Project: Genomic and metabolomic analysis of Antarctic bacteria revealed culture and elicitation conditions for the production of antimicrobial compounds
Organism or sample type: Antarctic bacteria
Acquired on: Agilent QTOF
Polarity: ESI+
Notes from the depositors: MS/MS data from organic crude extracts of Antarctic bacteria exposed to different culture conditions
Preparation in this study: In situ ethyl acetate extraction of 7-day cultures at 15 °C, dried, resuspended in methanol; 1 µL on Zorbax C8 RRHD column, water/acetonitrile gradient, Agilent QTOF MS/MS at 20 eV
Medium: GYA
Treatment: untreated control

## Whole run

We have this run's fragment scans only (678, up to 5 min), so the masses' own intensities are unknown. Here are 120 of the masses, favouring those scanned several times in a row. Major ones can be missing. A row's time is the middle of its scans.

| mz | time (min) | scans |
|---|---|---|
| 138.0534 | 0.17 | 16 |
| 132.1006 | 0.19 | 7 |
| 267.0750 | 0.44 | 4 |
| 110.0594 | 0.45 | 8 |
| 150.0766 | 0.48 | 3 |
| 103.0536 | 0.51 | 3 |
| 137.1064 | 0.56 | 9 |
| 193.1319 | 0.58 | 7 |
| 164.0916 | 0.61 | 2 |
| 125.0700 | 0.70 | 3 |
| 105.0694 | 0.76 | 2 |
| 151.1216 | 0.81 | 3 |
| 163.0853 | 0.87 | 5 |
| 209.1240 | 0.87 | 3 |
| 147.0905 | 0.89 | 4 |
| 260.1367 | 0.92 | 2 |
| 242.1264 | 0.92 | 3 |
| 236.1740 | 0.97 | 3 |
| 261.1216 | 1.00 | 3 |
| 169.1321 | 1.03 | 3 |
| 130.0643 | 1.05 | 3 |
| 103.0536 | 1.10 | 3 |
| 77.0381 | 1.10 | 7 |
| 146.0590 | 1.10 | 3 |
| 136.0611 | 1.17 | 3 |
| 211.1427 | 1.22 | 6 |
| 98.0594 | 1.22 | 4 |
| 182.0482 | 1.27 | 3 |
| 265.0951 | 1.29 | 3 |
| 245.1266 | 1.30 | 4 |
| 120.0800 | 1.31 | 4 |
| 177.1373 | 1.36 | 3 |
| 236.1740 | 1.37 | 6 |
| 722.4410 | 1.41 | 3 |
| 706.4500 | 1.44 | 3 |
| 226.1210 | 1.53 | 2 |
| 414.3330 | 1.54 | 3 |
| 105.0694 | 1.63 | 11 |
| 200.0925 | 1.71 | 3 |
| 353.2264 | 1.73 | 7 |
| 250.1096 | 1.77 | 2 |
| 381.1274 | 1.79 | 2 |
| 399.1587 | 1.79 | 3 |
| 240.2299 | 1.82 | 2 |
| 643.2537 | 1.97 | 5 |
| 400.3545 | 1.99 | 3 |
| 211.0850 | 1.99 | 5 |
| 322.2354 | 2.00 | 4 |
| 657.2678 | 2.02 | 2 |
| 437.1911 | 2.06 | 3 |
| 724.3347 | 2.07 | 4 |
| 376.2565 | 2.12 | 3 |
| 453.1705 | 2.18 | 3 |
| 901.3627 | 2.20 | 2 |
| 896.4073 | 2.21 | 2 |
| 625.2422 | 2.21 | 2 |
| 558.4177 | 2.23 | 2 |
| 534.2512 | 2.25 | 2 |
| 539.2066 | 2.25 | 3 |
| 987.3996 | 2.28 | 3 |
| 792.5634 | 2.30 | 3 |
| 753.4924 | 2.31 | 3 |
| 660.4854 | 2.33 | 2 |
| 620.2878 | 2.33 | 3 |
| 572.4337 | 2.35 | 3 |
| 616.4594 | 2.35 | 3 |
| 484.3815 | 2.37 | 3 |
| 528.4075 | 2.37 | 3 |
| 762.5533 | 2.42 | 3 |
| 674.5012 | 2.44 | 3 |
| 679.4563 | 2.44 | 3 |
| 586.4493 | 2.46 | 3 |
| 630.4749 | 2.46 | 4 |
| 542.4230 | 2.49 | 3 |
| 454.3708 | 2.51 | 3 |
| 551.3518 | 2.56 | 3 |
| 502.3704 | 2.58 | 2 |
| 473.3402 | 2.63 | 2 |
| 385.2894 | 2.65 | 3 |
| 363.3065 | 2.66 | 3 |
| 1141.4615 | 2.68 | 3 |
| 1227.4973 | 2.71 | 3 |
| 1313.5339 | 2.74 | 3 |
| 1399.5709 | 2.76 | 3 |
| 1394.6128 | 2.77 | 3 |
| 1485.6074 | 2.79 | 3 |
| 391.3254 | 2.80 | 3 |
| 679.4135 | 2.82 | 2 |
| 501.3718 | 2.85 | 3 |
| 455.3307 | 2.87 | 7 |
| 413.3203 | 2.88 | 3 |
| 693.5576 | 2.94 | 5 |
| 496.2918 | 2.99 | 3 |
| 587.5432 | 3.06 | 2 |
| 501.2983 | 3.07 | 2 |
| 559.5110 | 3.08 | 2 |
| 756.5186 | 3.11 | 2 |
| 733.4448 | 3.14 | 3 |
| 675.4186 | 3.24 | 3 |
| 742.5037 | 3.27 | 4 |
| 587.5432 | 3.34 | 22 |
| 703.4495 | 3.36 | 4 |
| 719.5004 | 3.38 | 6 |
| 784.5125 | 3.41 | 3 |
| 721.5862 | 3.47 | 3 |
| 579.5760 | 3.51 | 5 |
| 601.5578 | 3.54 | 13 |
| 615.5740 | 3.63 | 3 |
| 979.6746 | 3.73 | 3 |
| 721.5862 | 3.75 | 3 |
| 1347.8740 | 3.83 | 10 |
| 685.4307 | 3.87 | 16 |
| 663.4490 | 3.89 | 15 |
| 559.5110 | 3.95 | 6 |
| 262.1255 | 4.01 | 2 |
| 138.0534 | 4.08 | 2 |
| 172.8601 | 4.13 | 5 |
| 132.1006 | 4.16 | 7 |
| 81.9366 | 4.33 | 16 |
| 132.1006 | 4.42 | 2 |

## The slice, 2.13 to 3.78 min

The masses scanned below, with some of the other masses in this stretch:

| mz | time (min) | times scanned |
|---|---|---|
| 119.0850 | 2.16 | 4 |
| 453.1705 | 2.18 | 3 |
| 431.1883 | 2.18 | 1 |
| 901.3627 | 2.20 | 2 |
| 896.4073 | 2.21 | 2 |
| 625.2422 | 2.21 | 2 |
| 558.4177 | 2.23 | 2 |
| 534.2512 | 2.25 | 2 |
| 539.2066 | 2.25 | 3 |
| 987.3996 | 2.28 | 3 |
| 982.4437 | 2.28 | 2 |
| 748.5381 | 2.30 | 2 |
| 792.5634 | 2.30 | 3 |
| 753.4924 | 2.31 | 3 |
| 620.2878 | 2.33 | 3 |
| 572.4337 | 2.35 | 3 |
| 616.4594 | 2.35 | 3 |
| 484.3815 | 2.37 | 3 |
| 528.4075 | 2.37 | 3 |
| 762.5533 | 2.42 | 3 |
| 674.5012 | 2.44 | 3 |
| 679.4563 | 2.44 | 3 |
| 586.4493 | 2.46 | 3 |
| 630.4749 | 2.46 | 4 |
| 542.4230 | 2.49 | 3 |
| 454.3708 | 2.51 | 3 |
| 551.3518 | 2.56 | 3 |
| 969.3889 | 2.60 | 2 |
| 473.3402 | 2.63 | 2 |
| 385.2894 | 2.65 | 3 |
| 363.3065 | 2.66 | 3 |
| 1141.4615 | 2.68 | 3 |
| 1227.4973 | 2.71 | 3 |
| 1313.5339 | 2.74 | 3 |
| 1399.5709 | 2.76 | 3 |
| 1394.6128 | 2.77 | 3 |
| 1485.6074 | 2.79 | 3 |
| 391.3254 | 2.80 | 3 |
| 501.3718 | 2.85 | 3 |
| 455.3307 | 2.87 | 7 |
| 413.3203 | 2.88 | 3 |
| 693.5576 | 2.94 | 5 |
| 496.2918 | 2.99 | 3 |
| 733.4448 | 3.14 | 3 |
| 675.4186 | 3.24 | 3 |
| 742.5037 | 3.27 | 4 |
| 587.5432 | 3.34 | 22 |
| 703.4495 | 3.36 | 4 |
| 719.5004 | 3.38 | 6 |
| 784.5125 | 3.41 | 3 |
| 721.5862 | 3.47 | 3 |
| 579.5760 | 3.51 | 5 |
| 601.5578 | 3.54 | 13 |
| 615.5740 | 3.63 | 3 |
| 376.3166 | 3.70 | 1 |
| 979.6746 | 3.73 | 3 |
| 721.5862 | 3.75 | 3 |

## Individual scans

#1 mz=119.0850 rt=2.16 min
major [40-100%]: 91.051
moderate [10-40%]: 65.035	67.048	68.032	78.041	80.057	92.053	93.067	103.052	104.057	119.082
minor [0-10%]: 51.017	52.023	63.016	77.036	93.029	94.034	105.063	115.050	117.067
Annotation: Ion formula C9H11+; adduct and structure open. A better scan would help confirm this. Much of the strong signal is not assigned to this ion.

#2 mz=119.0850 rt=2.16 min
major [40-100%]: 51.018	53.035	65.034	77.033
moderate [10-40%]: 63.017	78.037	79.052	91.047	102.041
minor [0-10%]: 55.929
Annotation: Ion formula C9H11+; adduct and structure open. A better scan would help confirm this. Much of the strong signal is not assigned to this ion.

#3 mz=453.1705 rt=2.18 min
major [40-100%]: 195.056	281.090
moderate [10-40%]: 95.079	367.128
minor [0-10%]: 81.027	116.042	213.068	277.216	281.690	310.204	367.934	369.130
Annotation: Ion formula C20H30NaO10+; adduct and structure open. A better scan would help confirm this. Much of the strong signal is not assigned to this ion.

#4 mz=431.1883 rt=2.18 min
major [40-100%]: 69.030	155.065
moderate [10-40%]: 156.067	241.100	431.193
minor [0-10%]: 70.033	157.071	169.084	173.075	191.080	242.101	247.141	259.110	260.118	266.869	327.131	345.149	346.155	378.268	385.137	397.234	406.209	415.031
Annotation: Ion formula probably C20H31O10+. Another ion of the same compound would help confirm this. Much of the strong signal is not assigned to this ion.

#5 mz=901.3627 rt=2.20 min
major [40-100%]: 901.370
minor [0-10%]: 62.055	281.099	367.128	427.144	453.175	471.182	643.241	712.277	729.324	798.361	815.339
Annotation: Likely CC(O)CC(=O)OC(C)CC(=O)OC(C)CC(=O)OC(C)CC(=O)OC(C)CC(=O)OC(C)CC(=O)OC(C)CC(=O)OC(C)CC(=O)OC(C)CC(=O)OC(C)CC(=O)O (C40H62O21, [M+Na]+). A better scan would help confirm this.
Chance of each structure for C40H62O21 [M+Na]+: 0.71 CC(O)CC(=O)OC(C)CC(=O)OC(C)CC(=O)OC(C)CC(=O)OC(C)CC(=O)OC(C)CC(=O)OC(C)CC(=O)OC(C)CC(=O)OC(C)CC(=O)OC(C)CC(=O)O | 0.29 none of these

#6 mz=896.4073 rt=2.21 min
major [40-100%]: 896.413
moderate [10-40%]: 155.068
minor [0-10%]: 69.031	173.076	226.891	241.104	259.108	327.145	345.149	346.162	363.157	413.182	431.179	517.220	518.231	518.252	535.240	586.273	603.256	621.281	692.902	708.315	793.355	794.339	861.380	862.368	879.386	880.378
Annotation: Appears at about the same time as scan 5, and the two masses fit one molecule, C40H62O21, as [M+Na]+ there and [M+NH4]+ here. That would make the ion C40H66NO21+.
Peak formulas, by exact mass: 896.413 C40H66NO21+ (precursor) | 880.378 C39H62NO21+ (CH4 lost) | 879.386 C40H63O21+ (NH3 lost) | 862.368 C39H60NO20+ | 861.380 C40H61O20+ (H2O + NH3 lost) | 794.339 C35H56NO19+ | 586.273 C24H44NO15+ | 535.240 C24H39O13+ | 431.179 C34H23+ | 363.157 C23H23O4+ | 346.162 C19H24NO5+ | 345.149 C23H21O3+ | 259.108 C19H15O+ | 241.104 C12H17O5+

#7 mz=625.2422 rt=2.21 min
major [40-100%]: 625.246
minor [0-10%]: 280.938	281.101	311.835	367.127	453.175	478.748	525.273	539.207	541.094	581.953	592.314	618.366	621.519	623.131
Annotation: Tentatively CC1CC(=O)OC(C)CC(=O)OC(C)CC(=O)OC(C)CC(=O)OC(C)CC(=O)OC(C)CC(=O)OC(C)CC(=O)O1 (C28H42O14, [M+Na]+). Class: Carboxylic acids and derivatives. A better scan would help confirm this.
Chance of each structure for C28H42O14 [M+Na]+: 0.51 CC1CC(=O)OC(C)CC(=O)OC(C)CC(=O)OC(C)CC(=O)OC(C)CC(=O)OC(C)CC(=O)OC(C)CC(=O)O1 | 0.05 CCC1OC(=O)C(CC)OC(=O)C(CC)OC(=O)C(CC)OC(=O)C(CC)OC(=O)C(CC)OC(=O)C(CC)OC1=O | 0.44 none of these

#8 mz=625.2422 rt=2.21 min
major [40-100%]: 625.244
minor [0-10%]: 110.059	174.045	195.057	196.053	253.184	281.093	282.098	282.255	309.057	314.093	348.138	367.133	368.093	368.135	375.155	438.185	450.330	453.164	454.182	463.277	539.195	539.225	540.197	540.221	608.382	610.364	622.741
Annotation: Ion formula C28H42NaO14+; adduct and structure open. A better scan would help confirm this.

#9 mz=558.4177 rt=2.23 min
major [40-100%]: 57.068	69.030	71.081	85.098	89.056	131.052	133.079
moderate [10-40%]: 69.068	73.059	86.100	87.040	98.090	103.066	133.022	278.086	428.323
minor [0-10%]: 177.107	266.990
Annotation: C27H60NO10+; most likely C27H56O10 as [M+NH4]+. No structure assigned. Much of the strong signal is not assigned to this ion.

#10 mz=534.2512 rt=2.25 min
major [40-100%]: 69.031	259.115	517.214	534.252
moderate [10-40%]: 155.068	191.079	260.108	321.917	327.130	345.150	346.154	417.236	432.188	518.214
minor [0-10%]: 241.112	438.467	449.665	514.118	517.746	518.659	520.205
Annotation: Ion formula C24H40NO12+; adduct and structure open. A better scan would help confirm this.

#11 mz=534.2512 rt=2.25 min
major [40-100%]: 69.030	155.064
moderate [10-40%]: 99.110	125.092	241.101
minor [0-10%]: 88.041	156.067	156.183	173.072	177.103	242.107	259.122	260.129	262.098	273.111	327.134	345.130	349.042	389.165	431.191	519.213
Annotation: Ion formula C24H40NO12+; adduct and structure open. A better scan would help confirm this. Much of the strong signal is not assigned to this ion.

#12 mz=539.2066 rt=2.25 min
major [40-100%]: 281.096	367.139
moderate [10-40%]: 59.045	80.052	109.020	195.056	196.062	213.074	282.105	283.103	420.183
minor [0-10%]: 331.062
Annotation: Ion formula C24H36NaO12+; adduct and structure open. A better scan would help confirm this.
Peak formulas, by exact mass: 367.139 C18H23O8+ | 281.096 C21H13O+

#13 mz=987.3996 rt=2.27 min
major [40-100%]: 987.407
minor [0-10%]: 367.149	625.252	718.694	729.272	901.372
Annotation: C44H68NaO23+; most likely C44H68O23 as [M+Na]+. No structure assigned. Class: Carboxylic acids and derivatives. A better scan would help confirm this.
Chance of each structure for C44H68O23 [M+Na]+: 0.16 CC(O)CC(=O)OC(C)CC(=O)OC(C)CC(=O)OC(C)CC(=O)OC(C)CC(=O)OC(C)CC(=O)OC(C)CC(=O)OC(C)CC(=O)OC(C)CC(=O)OC(C)CC(=O)OC(C)CC(=O)O (in silico) | 0.84 none of these

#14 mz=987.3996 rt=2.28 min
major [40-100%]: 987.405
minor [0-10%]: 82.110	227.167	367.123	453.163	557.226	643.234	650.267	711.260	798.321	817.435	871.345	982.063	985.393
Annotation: C44H68NaO23+; most likely C44H68O23 as [M+Na]+. No structure assigned. A better scan would help confirm this.
Chance of each structure for C44H68O23 [M+Na]+: 0.18 CC(O)CC(=O)OC(C)CC(=O)OC(C)CC(=O)OC(C)CC(=O)OC(C)CC(=O)OC(C)CC(=O)OC(C)CC(=O)OC(C)CC(=O)OC(C)CC(=O)OC(C)CC(=O)OC(C)CC(=O)O (in silico) | 0.82 none of these

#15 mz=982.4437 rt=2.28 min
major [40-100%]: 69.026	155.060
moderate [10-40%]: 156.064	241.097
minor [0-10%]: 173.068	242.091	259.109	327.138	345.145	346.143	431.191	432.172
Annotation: Comes out with scan 13, and the two masses fit one molecule, C44H68O23, as [M+Na]+ there and [M+NH4]+ here. The ion is then C44H72NO23+.

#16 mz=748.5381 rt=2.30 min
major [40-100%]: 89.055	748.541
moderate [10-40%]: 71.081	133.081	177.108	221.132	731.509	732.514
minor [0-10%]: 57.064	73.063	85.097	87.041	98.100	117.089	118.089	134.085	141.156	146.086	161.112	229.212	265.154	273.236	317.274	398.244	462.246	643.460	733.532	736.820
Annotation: Ion formula probably C36H78NO14+. A better scan would help confirm this.

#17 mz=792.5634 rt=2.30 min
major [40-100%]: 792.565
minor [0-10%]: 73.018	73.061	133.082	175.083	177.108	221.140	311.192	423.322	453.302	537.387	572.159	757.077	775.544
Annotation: Ion formula probably C38H82NO15+. A better scan would help confirm this.

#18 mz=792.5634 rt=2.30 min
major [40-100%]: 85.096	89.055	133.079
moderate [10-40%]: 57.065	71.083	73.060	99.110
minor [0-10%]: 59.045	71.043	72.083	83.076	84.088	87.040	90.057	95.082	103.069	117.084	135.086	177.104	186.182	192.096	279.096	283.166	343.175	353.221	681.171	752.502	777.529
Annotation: Ion formula probably C38H82NO15+. A better scan would help confirm this. Much of the strong signal is not assigned to this ion.

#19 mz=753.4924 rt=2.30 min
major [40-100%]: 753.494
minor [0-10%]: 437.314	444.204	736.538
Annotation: Ion formula probably C36H74NaO14+. Another ion of the same compound would help confirm this.

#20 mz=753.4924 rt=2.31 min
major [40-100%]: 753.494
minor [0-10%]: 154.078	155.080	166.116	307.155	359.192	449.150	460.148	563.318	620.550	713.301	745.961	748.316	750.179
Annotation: Ion formula C36H74NaO14+; adduct and structure open. Another ion of the same compound would help confirm this.

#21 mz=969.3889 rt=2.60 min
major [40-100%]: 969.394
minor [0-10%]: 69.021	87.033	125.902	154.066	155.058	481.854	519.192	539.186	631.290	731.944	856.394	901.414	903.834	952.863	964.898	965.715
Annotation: Ion formula probably C44H66NaO22+. A better scan would help confirm this.

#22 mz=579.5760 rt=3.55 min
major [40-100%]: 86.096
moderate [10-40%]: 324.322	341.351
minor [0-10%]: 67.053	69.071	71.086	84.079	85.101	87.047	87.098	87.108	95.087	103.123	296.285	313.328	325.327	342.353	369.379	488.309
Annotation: C37H75N2O2+; most likely C37H74N2O2 as [M+H]+. No structure assigned.
Peak formulas, by exact mass: 341.351 C21H45N2O+ | 324.322 C21H42NO+ | 103.123 C5H15N2+ | 86.096 C5H12N+ | 85.101 C6H13+ | 69.071 C5H9+
Chance of each structure for C37H74N2O2 [M+H]+: 0.19 CCCCCCCCCCCCCCCC(=O)NCCCCCNC(=O)CCCCCCCCCCCCCCC (in silico) | 0.81 none of these

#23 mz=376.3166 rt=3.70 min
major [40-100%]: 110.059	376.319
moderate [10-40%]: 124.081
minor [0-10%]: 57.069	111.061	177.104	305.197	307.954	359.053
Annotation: Formula candidates: C24H42NO2+ 0.23. Fragments with one fitting formula: 57.069 C4H9+.

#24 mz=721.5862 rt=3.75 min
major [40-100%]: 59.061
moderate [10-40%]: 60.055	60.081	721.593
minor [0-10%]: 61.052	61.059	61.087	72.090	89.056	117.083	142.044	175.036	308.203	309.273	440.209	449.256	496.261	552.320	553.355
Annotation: Fragments with one fitting formula: 60.081 C3H10N+, 59.061 C2H7N2+.

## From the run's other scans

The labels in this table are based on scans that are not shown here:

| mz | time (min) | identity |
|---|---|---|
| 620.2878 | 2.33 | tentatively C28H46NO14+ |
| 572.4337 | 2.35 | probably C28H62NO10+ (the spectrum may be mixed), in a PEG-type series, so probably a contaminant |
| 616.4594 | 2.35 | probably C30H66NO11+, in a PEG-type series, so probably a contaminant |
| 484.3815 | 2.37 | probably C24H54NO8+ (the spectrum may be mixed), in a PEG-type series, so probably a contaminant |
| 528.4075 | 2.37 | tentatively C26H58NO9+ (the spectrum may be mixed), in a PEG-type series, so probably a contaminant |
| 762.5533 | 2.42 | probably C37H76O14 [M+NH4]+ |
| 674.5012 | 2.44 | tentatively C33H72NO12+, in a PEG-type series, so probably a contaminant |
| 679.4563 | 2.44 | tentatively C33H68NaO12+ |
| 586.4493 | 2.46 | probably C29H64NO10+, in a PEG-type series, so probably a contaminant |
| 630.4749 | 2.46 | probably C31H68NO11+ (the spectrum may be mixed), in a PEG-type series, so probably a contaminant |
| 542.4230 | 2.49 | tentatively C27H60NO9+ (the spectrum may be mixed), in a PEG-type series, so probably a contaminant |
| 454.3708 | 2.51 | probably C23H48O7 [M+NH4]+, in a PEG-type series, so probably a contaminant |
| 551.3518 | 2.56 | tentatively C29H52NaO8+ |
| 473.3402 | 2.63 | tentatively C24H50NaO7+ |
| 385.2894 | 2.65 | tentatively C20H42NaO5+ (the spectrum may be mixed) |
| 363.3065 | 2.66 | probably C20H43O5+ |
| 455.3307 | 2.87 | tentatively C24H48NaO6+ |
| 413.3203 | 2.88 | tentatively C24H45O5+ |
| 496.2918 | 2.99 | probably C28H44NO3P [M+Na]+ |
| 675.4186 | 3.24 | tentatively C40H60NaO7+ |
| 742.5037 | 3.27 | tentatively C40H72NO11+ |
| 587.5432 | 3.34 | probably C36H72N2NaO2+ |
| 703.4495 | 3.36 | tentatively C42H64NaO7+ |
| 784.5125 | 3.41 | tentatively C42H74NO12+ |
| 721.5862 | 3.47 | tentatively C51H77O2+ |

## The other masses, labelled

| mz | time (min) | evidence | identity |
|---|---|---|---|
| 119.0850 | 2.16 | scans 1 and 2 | probably C9H11+ (the spectrum may be mixed) |
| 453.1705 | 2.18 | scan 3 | probably C20H30NaO10+ (the spectrum may be mixed) |
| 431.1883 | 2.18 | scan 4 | tentatively C20H31O10+ (the spectrum may be mixed) |
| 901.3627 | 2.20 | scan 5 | likely CC(O)CC(=O)OC(C)CC(=O)OC(C)CC(=O)OC(C)CC(=O)OC(C)CC(=O)OC(C)CC(=O)OC(C)CC(=O)OC(C)CC(=O)OC(C)CC(=O)OC(C)CC(=O)O, C40H62O21 [M+Na]+ |
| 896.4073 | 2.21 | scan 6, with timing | probably [M+NH4]+ of the molecule that gives 901.3627 (C40H62O21) |
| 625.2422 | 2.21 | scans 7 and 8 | tentatively CC1CC(=O)OC(C)CC(=O)OC(C)CC(=O)OC(C)CC(=O)OC(C)CC(=O)OC(C)CC(=O)OC(C)CC(=O)O1, C28H42O14 [M+Na]+, usually a lab contaminant |
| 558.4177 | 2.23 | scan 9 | probably C27H56O10 [M+NH4]+ (the spectrum may be mixed) |
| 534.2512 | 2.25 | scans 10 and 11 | probably C24H40NO12+ |
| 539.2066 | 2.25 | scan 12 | probably C24H36NaO12+ |
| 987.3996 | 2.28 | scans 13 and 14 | probably C44H68O23 [M+Na]+ |
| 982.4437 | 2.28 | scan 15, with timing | probably [M+NH4]+ of the molecule that gives 987.3996 (C44H68O23) |
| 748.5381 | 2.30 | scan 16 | tentatively C36H78NO14+ |
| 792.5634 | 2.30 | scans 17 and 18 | tentatively C38H82NO15+ |
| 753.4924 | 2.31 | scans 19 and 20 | tentatively C36H74NaO14+ |
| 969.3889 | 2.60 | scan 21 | tentatively C44H66NaO22+ |
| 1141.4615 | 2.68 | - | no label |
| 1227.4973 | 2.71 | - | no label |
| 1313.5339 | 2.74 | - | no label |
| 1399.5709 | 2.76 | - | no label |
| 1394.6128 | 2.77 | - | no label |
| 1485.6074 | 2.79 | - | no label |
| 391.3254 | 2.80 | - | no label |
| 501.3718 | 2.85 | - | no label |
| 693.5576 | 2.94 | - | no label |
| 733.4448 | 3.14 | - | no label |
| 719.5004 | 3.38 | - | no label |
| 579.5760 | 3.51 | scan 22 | probably C37H74N2O2 [M+H]+ |
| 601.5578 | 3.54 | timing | probably [M+Na]+ of the molecule that gives 579.5760 (C37H74N2O2) |
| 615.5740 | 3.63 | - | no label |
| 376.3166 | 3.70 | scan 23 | no label |
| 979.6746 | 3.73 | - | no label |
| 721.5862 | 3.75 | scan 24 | no label |

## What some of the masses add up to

- At 2.20 min, 2 masses probably come from one molecule, likely CC(O)CC(=O)OC(C)CC(=O)OC(C)CC(=O)OC(C)CC(=O)OC(C)CC(=O)OC(C)CC(=O)OC(C)CC(=O)OC(C)CC(=O)OC(C)CC(=O)OC(C)CC(=O)O (C40H62O21): 901.3627 [M+Na]+ and 896.4073 [M+NH4]+.
- At 2.28 min, 2 masses probably come from one molecule, C44H68O23: 987.3996 [M+Na]+ and 982.4437 [M+NH4]+.
- At 3.51 min, 2 masses probably come from one molecule, C37H74N2O2: 579.5760 [M+H]+ and 601.5578 [M+Na]+.